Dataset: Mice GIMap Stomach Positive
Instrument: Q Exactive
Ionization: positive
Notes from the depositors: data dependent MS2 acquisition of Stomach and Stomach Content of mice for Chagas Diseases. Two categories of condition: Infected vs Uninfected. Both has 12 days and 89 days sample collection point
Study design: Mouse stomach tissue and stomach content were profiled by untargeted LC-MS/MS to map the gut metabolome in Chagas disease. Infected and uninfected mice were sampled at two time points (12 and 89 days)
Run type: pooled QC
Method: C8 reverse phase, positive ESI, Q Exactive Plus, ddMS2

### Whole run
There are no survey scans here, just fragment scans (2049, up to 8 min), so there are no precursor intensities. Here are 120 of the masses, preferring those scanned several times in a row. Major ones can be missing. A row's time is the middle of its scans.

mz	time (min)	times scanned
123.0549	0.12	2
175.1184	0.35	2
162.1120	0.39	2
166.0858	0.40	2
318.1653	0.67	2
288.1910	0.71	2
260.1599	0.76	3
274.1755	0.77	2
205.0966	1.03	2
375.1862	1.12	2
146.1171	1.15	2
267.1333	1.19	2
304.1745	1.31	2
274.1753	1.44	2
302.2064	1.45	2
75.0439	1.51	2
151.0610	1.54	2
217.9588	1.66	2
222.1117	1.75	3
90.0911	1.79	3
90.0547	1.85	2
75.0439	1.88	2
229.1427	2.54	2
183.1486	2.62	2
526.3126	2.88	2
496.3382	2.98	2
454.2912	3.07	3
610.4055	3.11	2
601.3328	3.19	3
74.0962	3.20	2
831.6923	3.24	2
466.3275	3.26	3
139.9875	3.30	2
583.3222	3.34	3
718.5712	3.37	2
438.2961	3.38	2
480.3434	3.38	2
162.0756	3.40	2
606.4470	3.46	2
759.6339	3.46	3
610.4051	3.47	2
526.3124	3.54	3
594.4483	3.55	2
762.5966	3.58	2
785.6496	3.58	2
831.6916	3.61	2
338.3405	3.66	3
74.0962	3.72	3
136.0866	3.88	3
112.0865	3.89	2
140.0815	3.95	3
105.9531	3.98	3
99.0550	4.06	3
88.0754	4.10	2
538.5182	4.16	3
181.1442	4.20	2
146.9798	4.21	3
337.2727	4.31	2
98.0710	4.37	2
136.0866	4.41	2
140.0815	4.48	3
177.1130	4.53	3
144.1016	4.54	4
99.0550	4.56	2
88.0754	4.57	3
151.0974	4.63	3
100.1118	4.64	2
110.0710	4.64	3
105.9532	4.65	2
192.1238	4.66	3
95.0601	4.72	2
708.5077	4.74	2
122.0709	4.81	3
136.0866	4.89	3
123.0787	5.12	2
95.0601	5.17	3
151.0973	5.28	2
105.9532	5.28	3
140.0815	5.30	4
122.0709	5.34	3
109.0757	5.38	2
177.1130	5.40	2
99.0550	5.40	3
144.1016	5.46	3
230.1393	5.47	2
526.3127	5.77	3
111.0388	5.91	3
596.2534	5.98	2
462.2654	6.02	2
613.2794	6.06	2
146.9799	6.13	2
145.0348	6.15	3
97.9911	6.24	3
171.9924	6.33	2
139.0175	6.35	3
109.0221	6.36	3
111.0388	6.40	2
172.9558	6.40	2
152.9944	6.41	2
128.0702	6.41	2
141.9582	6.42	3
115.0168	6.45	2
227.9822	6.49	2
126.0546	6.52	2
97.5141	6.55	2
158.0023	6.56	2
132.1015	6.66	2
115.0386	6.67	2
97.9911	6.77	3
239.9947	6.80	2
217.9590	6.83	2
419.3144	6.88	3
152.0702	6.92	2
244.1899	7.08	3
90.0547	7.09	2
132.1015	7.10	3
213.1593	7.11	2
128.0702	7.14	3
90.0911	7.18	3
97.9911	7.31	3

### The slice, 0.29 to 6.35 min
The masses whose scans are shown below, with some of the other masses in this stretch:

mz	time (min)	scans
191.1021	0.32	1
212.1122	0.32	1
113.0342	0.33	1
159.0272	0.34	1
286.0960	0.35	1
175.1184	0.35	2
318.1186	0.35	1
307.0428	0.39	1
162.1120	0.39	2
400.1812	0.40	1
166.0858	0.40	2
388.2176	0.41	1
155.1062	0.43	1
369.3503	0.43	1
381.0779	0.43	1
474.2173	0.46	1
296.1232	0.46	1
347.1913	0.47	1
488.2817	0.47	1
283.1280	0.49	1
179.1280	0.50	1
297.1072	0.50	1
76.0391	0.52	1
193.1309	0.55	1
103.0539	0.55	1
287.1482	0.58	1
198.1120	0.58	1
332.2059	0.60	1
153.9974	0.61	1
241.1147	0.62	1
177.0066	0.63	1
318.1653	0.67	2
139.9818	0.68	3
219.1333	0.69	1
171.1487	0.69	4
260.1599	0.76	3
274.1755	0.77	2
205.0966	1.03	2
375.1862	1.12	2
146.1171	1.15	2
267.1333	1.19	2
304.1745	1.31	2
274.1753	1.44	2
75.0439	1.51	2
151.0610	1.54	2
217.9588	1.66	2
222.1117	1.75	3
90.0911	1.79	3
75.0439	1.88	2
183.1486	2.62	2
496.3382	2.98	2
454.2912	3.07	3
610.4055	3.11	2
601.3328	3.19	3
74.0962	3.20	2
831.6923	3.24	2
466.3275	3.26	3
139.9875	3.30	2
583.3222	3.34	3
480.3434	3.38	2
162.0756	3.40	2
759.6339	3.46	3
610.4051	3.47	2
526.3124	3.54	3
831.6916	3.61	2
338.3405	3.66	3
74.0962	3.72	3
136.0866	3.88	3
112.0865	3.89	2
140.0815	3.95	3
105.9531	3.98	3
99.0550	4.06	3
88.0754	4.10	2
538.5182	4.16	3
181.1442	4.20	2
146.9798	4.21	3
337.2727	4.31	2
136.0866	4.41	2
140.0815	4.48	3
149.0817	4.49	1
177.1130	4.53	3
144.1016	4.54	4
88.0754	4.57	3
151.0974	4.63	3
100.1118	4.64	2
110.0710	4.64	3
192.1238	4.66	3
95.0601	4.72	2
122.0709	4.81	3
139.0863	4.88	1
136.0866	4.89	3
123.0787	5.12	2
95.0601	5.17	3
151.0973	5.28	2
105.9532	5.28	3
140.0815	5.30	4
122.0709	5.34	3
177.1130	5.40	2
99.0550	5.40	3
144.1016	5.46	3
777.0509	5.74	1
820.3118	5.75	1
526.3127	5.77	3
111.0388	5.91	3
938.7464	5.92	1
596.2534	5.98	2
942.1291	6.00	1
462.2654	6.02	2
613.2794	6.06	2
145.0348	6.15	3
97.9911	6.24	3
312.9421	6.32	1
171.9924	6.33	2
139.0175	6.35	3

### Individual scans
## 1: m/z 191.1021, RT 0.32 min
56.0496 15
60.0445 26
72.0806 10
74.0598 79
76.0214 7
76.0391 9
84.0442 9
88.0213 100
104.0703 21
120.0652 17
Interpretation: Assigned product ions: 120.0652 C4H10NO3+, 104.0703 C4H10NO2+, 74.0598 C3H8NO+, 72.0806 C4H10N+, 60.0445 C2H6NO+, 56.0496 C3H6N+. Likely formula C7H14N2O4 ([M+H]+, ion C7H15N2O4+). Likely class: Carboxylic acids and derivatives.
Structure candidates for C7H14N2O4 [M+H]+, most likely first: alanyl-threonine, CC(N)C(=O)NC(C(=O)O)C(C)O: 0.47; 2-(3-aminopropanoylamino)-3-hydroxybutanoic acid, CC(O)C(NC(=O)CCN)C(=O)O: 0.03; none of these: 0.50

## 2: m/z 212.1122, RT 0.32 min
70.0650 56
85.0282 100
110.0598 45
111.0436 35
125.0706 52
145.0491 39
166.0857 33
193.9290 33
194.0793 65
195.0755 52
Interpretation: By mass alone: 125.0706 C6H9N2O+, 70.0650 C4H8N+. Often a marker: 70.0650 (proline immonium); isomers are possible. No formula scored well. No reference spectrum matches.

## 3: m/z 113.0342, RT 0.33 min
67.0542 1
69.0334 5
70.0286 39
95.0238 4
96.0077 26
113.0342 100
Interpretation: Losses from the precursor: NH3 to 96.0077, HNCO to 70.0286. Tentatively Uracil, O=c1cc[nH]c(=O)[nH]1 or a related isomer (C4H4N2O2, [M+H]+).
Structure candidates for C4H4N2O2 [M+H]+, most likely first: Uracil, O=c1cc[nH]c(=O)[nH]1: 0.40; none of these: 0.60

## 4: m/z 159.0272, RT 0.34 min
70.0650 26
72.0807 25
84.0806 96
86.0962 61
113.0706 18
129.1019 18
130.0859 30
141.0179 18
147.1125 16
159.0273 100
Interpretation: Losses from the precursor: H2O to 141.0179. By mass alone: 141.0179 C6H5O4+. No formula scored well. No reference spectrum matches.

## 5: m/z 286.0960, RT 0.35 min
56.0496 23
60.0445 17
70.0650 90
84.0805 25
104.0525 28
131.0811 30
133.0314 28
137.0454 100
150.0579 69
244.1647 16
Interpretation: By mass alone: 137.0454 C5H5N4O+, 131.0811 C5H11N2O2+, 84.0805 C5H10N+, 70.0650 C4H8N+, 56.0496 C3H6N+. Often a marker: 84.0805 (lysine or pipecolate immonium), 70.0650 (proline immonium); isomers are possible. Formula candidates: C10H16N5O3S+ 0.52. If right, neutral C10H15N5O3S, [M+H]+. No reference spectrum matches.

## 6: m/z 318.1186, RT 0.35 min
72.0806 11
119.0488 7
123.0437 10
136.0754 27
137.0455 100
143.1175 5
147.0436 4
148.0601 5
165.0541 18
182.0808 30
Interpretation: Formula candidates: C14H16N5O4+ 0.62; C14H24NO3S2+ 0.16. If right, neutral C14H15N5O4, [M+H]+. If C14H16N5O4+: peaks explained: 182.0808 C9H12NO3+, 165.0541 C9H9O3+, 137.0455 C5H5N4O+, 136.0754 C8H10NO+, 123.0437 C7H7O2+, 72.0806 C4H10N+. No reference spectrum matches.

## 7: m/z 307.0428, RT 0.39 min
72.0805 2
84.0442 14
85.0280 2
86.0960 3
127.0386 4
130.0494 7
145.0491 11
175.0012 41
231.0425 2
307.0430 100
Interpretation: Losses from the precursor: C5H8O4 to 175.0012. [M+K]+ of C10H12N4O5, probably Inosine, O=c1nc[nH]c2c1ncn2C1OC(CO)C(O)C1O. Another ion of the same compound would help confirm this.

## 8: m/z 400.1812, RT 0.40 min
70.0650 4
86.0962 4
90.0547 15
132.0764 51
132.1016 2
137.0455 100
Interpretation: By mass alone: 137.0455 C5H5N4O+, 90.0547 C3H8NO2+. Formula candidates: C16H26N5O7+ 0.37. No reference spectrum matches.

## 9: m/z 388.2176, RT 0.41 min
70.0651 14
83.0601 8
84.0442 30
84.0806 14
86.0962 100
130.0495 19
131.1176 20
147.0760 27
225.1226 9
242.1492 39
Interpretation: Peaks explained: 242.1492 C11H20N3O3+, 86.0962 C5H12N+, 84.0442 C4H6NO+. Tentatively Leu-Gln-Gln, CC(C)CC(N)C(=O)NC(CCC(N)=O)C(=O)NC(CCC(N)=O)C(=O)O or a related isomer (C16H29N5O6, [M+H]+).
Structure candidates for C16H29N5O6 [M+H]+, most likely first: Leu-Gln-Gln, CC(C)CC(N)C(=O)NC(CCC(N)=O)C(=O)NC(CCC(N)=O)C(=O)O: 0.18; none of these: 0.82

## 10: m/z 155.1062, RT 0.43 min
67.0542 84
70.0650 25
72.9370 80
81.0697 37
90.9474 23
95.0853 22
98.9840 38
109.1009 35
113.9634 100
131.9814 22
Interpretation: Losses from the precursor: CH2O2 to 109.1009, C2H4O2 to 95.0853. By mass alone: 109.1009 C8H13+, 95.0853 C7H11+, 81.0697 C6H9+, 67.0542 C5H7+. No formula scored well. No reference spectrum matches.

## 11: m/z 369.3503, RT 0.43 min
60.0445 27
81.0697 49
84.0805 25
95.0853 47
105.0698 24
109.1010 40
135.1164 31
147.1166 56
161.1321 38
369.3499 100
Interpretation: By mass alone: 161.1321 C12H17+, 147.1166 C11H15+, 109.1010 C8H13+, 95.0853 C7H11+, 81.0697 C6H9+. No formula scored well. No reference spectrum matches.

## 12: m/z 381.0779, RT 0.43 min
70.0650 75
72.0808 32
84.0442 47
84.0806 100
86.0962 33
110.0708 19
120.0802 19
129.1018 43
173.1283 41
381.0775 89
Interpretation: By mass alone: 173.1283 C8H17N2O2+, 129.1018 C6H13N2O+, 84.0806 C5H10N+, 84.0442 C4H6NO+, 70.0650 C4H8N+. Often a marker: 84.0806 (lysine or pipecolate immonium), 84.0442 (glutamate or glutamine fragment), 70.0650 (proline immonium); isomers are possible. No formula scored well. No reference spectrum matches.

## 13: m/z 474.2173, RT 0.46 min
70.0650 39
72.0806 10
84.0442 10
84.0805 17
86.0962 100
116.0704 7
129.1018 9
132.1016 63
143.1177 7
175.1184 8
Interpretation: Tentative composition C18H36NO13+. Another ion of the same compound would help confirm this.

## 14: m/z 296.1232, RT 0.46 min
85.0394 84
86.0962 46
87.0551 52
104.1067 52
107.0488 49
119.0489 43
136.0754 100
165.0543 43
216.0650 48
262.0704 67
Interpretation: Fragment formulas: 136.0754 C8H10NO+, 104.1067 C5H14NO+, 87.0551 C3H7N2O+, 85.0394 C3H5N2O+. [M+H]+ of C13H17N3O5; probably Asparaginyl-Tyrosine, NC(=O)CC(N)C(=O)NC(Cc1ccc(O)cc1)C(=O)O or a near isomer. Likely class: Carboxylic acids and derivatives.

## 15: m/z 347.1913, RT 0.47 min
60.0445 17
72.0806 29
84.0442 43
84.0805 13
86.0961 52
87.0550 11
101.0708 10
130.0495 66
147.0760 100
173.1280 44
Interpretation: Assigned product ions: 147.0760 C5H11N2O3+, 130.0495 C5H8NO3+. Likely formula C14H26N4O6 ([M+H]+, ion C14H27N4O6+). Likely class: Polypeptides.
Structure candidates for C14H26N4O6 [M+H]+, most likely first: Leu-Ser-Gln, CC(C)CC(N)C(=O)NC(CO)C(=O)NC(CCC(N)=O)C(=O)O: 0.08; Ser-Leu-Gln, CC(C)CC(NC(=O)C(N)CO)C(=O)NC(CCC(N)=O)C(=O)O: 0.06; none of these: 0.86

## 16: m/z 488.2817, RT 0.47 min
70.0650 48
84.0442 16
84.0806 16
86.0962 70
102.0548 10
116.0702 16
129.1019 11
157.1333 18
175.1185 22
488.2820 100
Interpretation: Likely formula C20H37N7O7 ([M+H]+, ion C20H38N7O7+). This scan alone may not settle the call.

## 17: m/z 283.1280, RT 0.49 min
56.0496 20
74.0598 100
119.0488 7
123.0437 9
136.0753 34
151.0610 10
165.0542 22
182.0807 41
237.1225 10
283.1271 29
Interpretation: Losses from the precursor: CH2O2 to 237.1225. [M+H]+ of C13H18N2O5; probably Thr-Tyr, CC(O)C(N)C(=O)NC(Cc1ccc(O)cc1)C(=O)O or a near isomer.

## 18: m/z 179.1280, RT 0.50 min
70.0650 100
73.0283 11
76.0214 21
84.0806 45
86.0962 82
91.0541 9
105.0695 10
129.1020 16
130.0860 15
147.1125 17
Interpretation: By mass alone: 147.1125 C6H15N2O2+, 86.0962 C5H12N+, 84.0806 C5H10N+, 70.0650 C4H8N+. Often a marker: 86.0962 (leucine or isoleucine immonium), 84.0806 (lysine or pipecolate immonium), 70.0650 (proline immonium); isomers are possible. Formula candidates: C9H15N4+ 0.16. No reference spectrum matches.

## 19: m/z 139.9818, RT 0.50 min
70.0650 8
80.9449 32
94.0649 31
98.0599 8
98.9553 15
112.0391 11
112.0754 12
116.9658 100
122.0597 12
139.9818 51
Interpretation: Reads as inorganic or metal-containing ion.

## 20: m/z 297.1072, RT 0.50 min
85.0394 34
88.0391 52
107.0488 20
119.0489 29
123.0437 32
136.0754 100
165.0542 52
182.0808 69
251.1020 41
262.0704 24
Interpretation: Losses from the precursor: H2O + NH3 to 262.0704, CH2O2 to 251.1020. [M+H]+ of C13H16N2O6; probably Aspartyltyrosine, NC(CC(=O)O)C(=O)NC(Cc1ccc(O)cc1)C(=O)O or a near isomer. Likely class: Carboxylic acids and derivatives.

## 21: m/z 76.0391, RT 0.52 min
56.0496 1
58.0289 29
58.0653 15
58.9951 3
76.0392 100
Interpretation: Losses from the precursor: H2O to 58.0289. Tentatively Glycine, NCC(=O)O (C2H5NO2, [M+H]+).
Structure candidates for C2H5NO2 [M+H]+, most likely first: Glycine, NCC(=O)O: 0.51; 2-hydroxyacetamide, NC(=O)CO: 0.03; none of these: 0.46

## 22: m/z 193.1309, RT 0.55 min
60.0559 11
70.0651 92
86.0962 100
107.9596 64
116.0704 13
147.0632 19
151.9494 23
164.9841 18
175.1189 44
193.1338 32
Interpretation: Likely formula C9H18N2O ([M+Na]+, ion C9H18N2NaO+). Another ion of the same compound would help confirm this.

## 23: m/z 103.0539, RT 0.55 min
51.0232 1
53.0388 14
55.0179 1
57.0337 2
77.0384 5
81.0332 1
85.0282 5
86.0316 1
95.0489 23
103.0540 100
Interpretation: Composition C8H7+; not identified further.

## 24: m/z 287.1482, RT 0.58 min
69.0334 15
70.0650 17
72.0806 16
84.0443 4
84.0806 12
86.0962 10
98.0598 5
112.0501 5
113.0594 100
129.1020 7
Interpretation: By mass alone: 113.0594 C6H9O2+, 84.0806 C5H10N+, 72.0806 C4H10N+, 70.0650 C4H8N+, 69.0334 C4H5O+. Often a marker: 70.0650 (proline immonium); isomers are possible. No formula scored well. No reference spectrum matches.

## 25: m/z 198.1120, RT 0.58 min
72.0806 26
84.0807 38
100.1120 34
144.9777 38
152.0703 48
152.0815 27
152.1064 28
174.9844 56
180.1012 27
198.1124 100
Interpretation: Losses from the precursor: H2O to 180.1012, CH2O2 to 152.1064, C2H6O to 152.0703. Assigned ions: 152.1064 C9H14NO+, 152.0703 C8H10NO2+, 100.1120 C6H14N+, 84.0807 C5H10N+. Tentative composition C10H16NO3+.

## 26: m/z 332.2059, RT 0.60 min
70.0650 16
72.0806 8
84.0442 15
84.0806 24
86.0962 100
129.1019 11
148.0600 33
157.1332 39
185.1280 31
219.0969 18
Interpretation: Tentative composition C16H30NO6+. This scan alone may not settle the call.

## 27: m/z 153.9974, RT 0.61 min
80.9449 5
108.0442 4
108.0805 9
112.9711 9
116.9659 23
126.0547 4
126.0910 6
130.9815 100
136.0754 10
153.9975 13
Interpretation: Reads as inorganic or metal-containing ion.

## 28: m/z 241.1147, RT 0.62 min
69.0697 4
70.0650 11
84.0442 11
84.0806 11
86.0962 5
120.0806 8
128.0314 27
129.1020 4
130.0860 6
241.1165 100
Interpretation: Likely formula C9H18N2O4 ([M+Na]+, ion C9H18N2NaO4+). Likely class: Carboxylic acids and derivatives.

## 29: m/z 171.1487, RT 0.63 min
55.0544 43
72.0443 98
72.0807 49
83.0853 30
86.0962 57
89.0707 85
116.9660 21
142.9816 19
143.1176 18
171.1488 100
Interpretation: Losses from the precursor: C2H4 to 143.1176. Likely formula C9H18N2O ([M+H]+, ion C9H19N2O+).
Structure candidates for C9H18N2O [M+H]+, most likely first: 3-Cyclohexyl-1,1-dimethylurea, CN(C)C(=O)NC1CCCCC1: 0.15; [(E)-hex-2-enyl] N,N-dimethylcarbamimidate, CCCC=CCOC(=N)N(C)C: 0.04; none of these: 0.81

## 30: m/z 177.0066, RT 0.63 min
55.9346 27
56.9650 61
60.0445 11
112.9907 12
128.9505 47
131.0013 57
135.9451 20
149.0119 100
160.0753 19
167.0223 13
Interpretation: Reads as inorganic or metal-containing ion.

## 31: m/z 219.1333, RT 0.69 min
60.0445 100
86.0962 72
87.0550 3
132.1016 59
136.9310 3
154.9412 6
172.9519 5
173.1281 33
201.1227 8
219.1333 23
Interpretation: Elutes with scan 28, and the two masses fit one molecule, C9H18N2O4, as [M+Na]+ there and [M+H]+ here. Neutral formula C9H18N2O4 ([M+H]+); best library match Serylleucine, SMILES CC(C)CC(NC(=O)C(N)CO)C(=O)O. A positional isomer or stereoisomer could give the same spectrum. Class: Organic acids and derivatives > Carboxylic acids and derivatives.

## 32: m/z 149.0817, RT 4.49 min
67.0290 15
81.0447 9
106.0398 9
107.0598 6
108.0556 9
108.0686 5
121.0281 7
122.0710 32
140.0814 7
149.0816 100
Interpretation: Losses from the precursor: HCN to 122.0710. Likely formula C7H8N4 ([M+H]+, ion C7H9N4+).

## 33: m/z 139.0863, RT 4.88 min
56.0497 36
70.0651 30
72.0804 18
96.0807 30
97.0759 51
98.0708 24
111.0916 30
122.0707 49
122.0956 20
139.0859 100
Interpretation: Losses from the precursor: CO to 111.0916, C2H2O to 97.0759, HNCO to 96.0807. Likely formula C7H10N2O ([M+H]+, ion C7H11N2O+).

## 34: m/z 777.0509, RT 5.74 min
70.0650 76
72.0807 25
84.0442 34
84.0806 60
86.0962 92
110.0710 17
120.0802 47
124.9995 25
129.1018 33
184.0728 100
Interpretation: By mass alone: 120.0802 C8H10N+, 86.0962 C5H12N+, 84.0806 C5H10N+, 84.0442 C4H6NO+, 70.0650 C4H8N+. Often a marker: 120.0802 (phenylalanine immonium), 84.0806 (lysine or pipecolate immonium), 84.0442 (glutamate or glutamine fragment); isomers are possible. No formula scored well. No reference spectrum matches.

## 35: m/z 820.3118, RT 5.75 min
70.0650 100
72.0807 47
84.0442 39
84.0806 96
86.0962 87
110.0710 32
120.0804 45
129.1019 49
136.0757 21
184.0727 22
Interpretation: By mass alone: 129.1019 C6H13N2O+, 86.0962 C5H12N+, 84.0806 C5H10N+, 72.0807 C4H10N+, 70.0650 C4H8N+. Often a marker: 84.0806 (lysine or pipecolate immonium), 70.0650 (proline immonium); isomers are possible. No formula scored well. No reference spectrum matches.

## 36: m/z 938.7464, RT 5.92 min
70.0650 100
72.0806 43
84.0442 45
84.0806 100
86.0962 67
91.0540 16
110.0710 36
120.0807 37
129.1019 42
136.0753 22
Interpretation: By mass alone: 86.0962 C5H12N+, 84.0806 C5H10N+, 84.0442 C4H6NO+, 72.0806 C4H10N+, 70.0650 C4H8N+. Often a marker: 86.0962 (leucine or isoleucine immonium), 84.0806 (lysine or pipecolate immonium), 84.0442 (glutamate or glutamine fragment); isomers are possible. No formula scored well. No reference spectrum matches.

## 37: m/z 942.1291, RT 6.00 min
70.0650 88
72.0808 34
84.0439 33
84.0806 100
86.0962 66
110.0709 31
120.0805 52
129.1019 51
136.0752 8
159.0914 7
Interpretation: By mass alone: 129.1019 C6H13N2O+, 120.0805 C8H10N+, 86.0962 C5H12N+, 84.0806 C5H10N+, 70.0650 C4H8N+. Often a marker: 120.0805 (phenylalanine immonium), 86.0962 (leucine or isoleucine immonium), 84.0806 (lysine or pipecolate immonium); isomers are possible. No formula scored well. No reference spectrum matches.

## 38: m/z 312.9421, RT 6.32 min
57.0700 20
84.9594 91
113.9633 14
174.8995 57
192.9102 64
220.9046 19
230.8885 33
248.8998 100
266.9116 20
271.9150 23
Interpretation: Reads as inorganic or metal-containing ion.

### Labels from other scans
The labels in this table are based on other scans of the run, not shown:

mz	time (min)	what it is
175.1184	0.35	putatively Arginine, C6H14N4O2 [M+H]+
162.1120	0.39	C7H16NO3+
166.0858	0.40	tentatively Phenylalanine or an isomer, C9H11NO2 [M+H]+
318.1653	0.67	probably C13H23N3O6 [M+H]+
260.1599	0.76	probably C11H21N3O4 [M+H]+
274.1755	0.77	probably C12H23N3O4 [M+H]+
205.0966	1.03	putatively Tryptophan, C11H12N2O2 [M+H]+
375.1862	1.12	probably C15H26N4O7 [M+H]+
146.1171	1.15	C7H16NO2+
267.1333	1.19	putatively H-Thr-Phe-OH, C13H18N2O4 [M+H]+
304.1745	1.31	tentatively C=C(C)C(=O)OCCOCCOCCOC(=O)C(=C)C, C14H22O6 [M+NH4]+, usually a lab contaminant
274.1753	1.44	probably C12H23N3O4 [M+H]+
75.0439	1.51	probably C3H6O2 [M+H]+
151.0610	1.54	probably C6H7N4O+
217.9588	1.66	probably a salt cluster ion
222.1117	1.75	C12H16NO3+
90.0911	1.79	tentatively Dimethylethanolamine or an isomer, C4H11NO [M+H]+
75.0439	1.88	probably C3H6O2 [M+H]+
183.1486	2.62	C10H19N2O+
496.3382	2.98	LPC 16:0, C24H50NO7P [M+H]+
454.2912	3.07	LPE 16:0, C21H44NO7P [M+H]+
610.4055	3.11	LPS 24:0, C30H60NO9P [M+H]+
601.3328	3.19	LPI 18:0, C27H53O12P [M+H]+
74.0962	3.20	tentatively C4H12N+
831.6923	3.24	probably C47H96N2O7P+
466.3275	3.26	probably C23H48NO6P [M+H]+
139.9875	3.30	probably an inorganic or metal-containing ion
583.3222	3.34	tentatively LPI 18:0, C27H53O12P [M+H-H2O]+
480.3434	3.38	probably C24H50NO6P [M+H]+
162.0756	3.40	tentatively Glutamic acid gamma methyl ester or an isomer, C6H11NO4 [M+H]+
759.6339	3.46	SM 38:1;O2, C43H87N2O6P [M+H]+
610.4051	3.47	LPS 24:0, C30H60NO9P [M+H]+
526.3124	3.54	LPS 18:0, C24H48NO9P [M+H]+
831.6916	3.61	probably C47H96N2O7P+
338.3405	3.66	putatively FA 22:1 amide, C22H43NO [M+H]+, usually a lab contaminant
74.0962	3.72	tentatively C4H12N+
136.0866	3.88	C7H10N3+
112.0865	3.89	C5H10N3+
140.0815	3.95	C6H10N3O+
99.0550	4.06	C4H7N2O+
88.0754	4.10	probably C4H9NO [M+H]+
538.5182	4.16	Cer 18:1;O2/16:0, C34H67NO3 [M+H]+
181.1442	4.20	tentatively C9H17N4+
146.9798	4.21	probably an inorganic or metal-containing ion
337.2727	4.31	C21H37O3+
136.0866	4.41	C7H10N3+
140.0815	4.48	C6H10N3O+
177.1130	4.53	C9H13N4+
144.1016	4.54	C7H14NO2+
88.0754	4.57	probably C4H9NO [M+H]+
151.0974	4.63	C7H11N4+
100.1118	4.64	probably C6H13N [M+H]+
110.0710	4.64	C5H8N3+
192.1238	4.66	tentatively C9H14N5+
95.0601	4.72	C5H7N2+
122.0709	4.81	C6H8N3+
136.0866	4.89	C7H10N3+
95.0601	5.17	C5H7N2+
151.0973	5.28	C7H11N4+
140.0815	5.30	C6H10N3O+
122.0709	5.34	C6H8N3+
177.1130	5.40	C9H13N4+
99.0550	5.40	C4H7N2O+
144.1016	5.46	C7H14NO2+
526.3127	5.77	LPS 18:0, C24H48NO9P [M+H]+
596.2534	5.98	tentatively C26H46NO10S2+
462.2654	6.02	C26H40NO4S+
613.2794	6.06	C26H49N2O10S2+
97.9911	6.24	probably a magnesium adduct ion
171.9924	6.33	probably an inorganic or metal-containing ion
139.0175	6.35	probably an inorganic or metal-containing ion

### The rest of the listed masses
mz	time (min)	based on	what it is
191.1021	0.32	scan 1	probably C7H14N2O4 [M+H]+
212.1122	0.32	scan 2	unassigned
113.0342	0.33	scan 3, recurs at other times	tentatively Uracil or an isomer, C4H4N2O2 [M+H]+ (perhaps background, or a peak's tail)
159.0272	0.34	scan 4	unassigned
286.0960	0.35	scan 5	unassigned
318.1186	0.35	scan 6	unassigned
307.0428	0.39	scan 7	likely Inosine, C10H12N4O5 [M+K]+
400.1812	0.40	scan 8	unassigned
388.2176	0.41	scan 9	tentatively Leu-Gln-Gln or an isomer, C16H29N5O6 [M+H]+
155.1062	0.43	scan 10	unassigned
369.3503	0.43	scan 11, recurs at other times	unassigned (perhaps background, or a peak's tail)
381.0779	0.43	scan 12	unassigned
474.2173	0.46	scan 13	tentatively C18H36NO13+
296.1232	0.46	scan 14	likely Asparaginyl-Tyrosine or an isomer, C13H17N3O5 [M+H]+
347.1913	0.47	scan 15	probably C14H26N4O6 [M+H]+
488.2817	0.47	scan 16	probably C20H37N7O7 [M+H]+
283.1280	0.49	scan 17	likely Thr-Tyr or an isomer, C13H18N2O5 [M+H]+
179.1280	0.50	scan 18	unassigned
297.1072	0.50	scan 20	likely Aspartyltyrosine or an isomer, C13H16N2O6 [M+H]+
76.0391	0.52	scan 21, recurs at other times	tentatively Glycine, C2H5NO2 [M+H]+ (perhaps background, or a peak's tail)
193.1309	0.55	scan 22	probably C9H18N2O [M+Na]+
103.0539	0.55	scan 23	probably C8H7+
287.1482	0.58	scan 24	unassigned
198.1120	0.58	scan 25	tentatively C10H16NO3+
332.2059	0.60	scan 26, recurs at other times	tentatively C16H30NO6+ (perhaps background, or a peak's tail)
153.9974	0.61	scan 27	probably an inorganic or metal-containing ion
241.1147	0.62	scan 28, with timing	probably [M+Na]+ of the molecule that gives 219.1333 (putatively Serylleucine or an isomer)
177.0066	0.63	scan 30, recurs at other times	probably an inorganic or metal-containing ion (perhaps background, or a peak's tail)
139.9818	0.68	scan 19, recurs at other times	probably an inorganic or metal-containing ion (perhaps background, or a peak's tail)
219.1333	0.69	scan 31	putatively Serylleucine or an isomer, C9H18N2O4 [M+H]+
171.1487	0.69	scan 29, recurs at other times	probably C9H18N2O [M+H]+ (perhaps background, or a peak's tail)
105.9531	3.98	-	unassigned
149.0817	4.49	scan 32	probably C7H8N4 [M+H]+
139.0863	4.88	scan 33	probably C7H10N2O [M+H]+
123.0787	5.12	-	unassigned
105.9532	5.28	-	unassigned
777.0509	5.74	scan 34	unassigned
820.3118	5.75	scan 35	unassigned
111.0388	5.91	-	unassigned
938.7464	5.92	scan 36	unassigned
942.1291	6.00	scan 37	unassigned
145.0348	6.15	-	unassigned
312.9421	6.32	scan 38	probably an inorganic or metal-containing ion

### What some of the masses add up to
- At 0.69 min, 2 masses probably come from one molecule, putatively Serylleucine or an isomer (C9H18N2O4): 219.1333 [M+H]+ and 241.1147 [M+Na]+.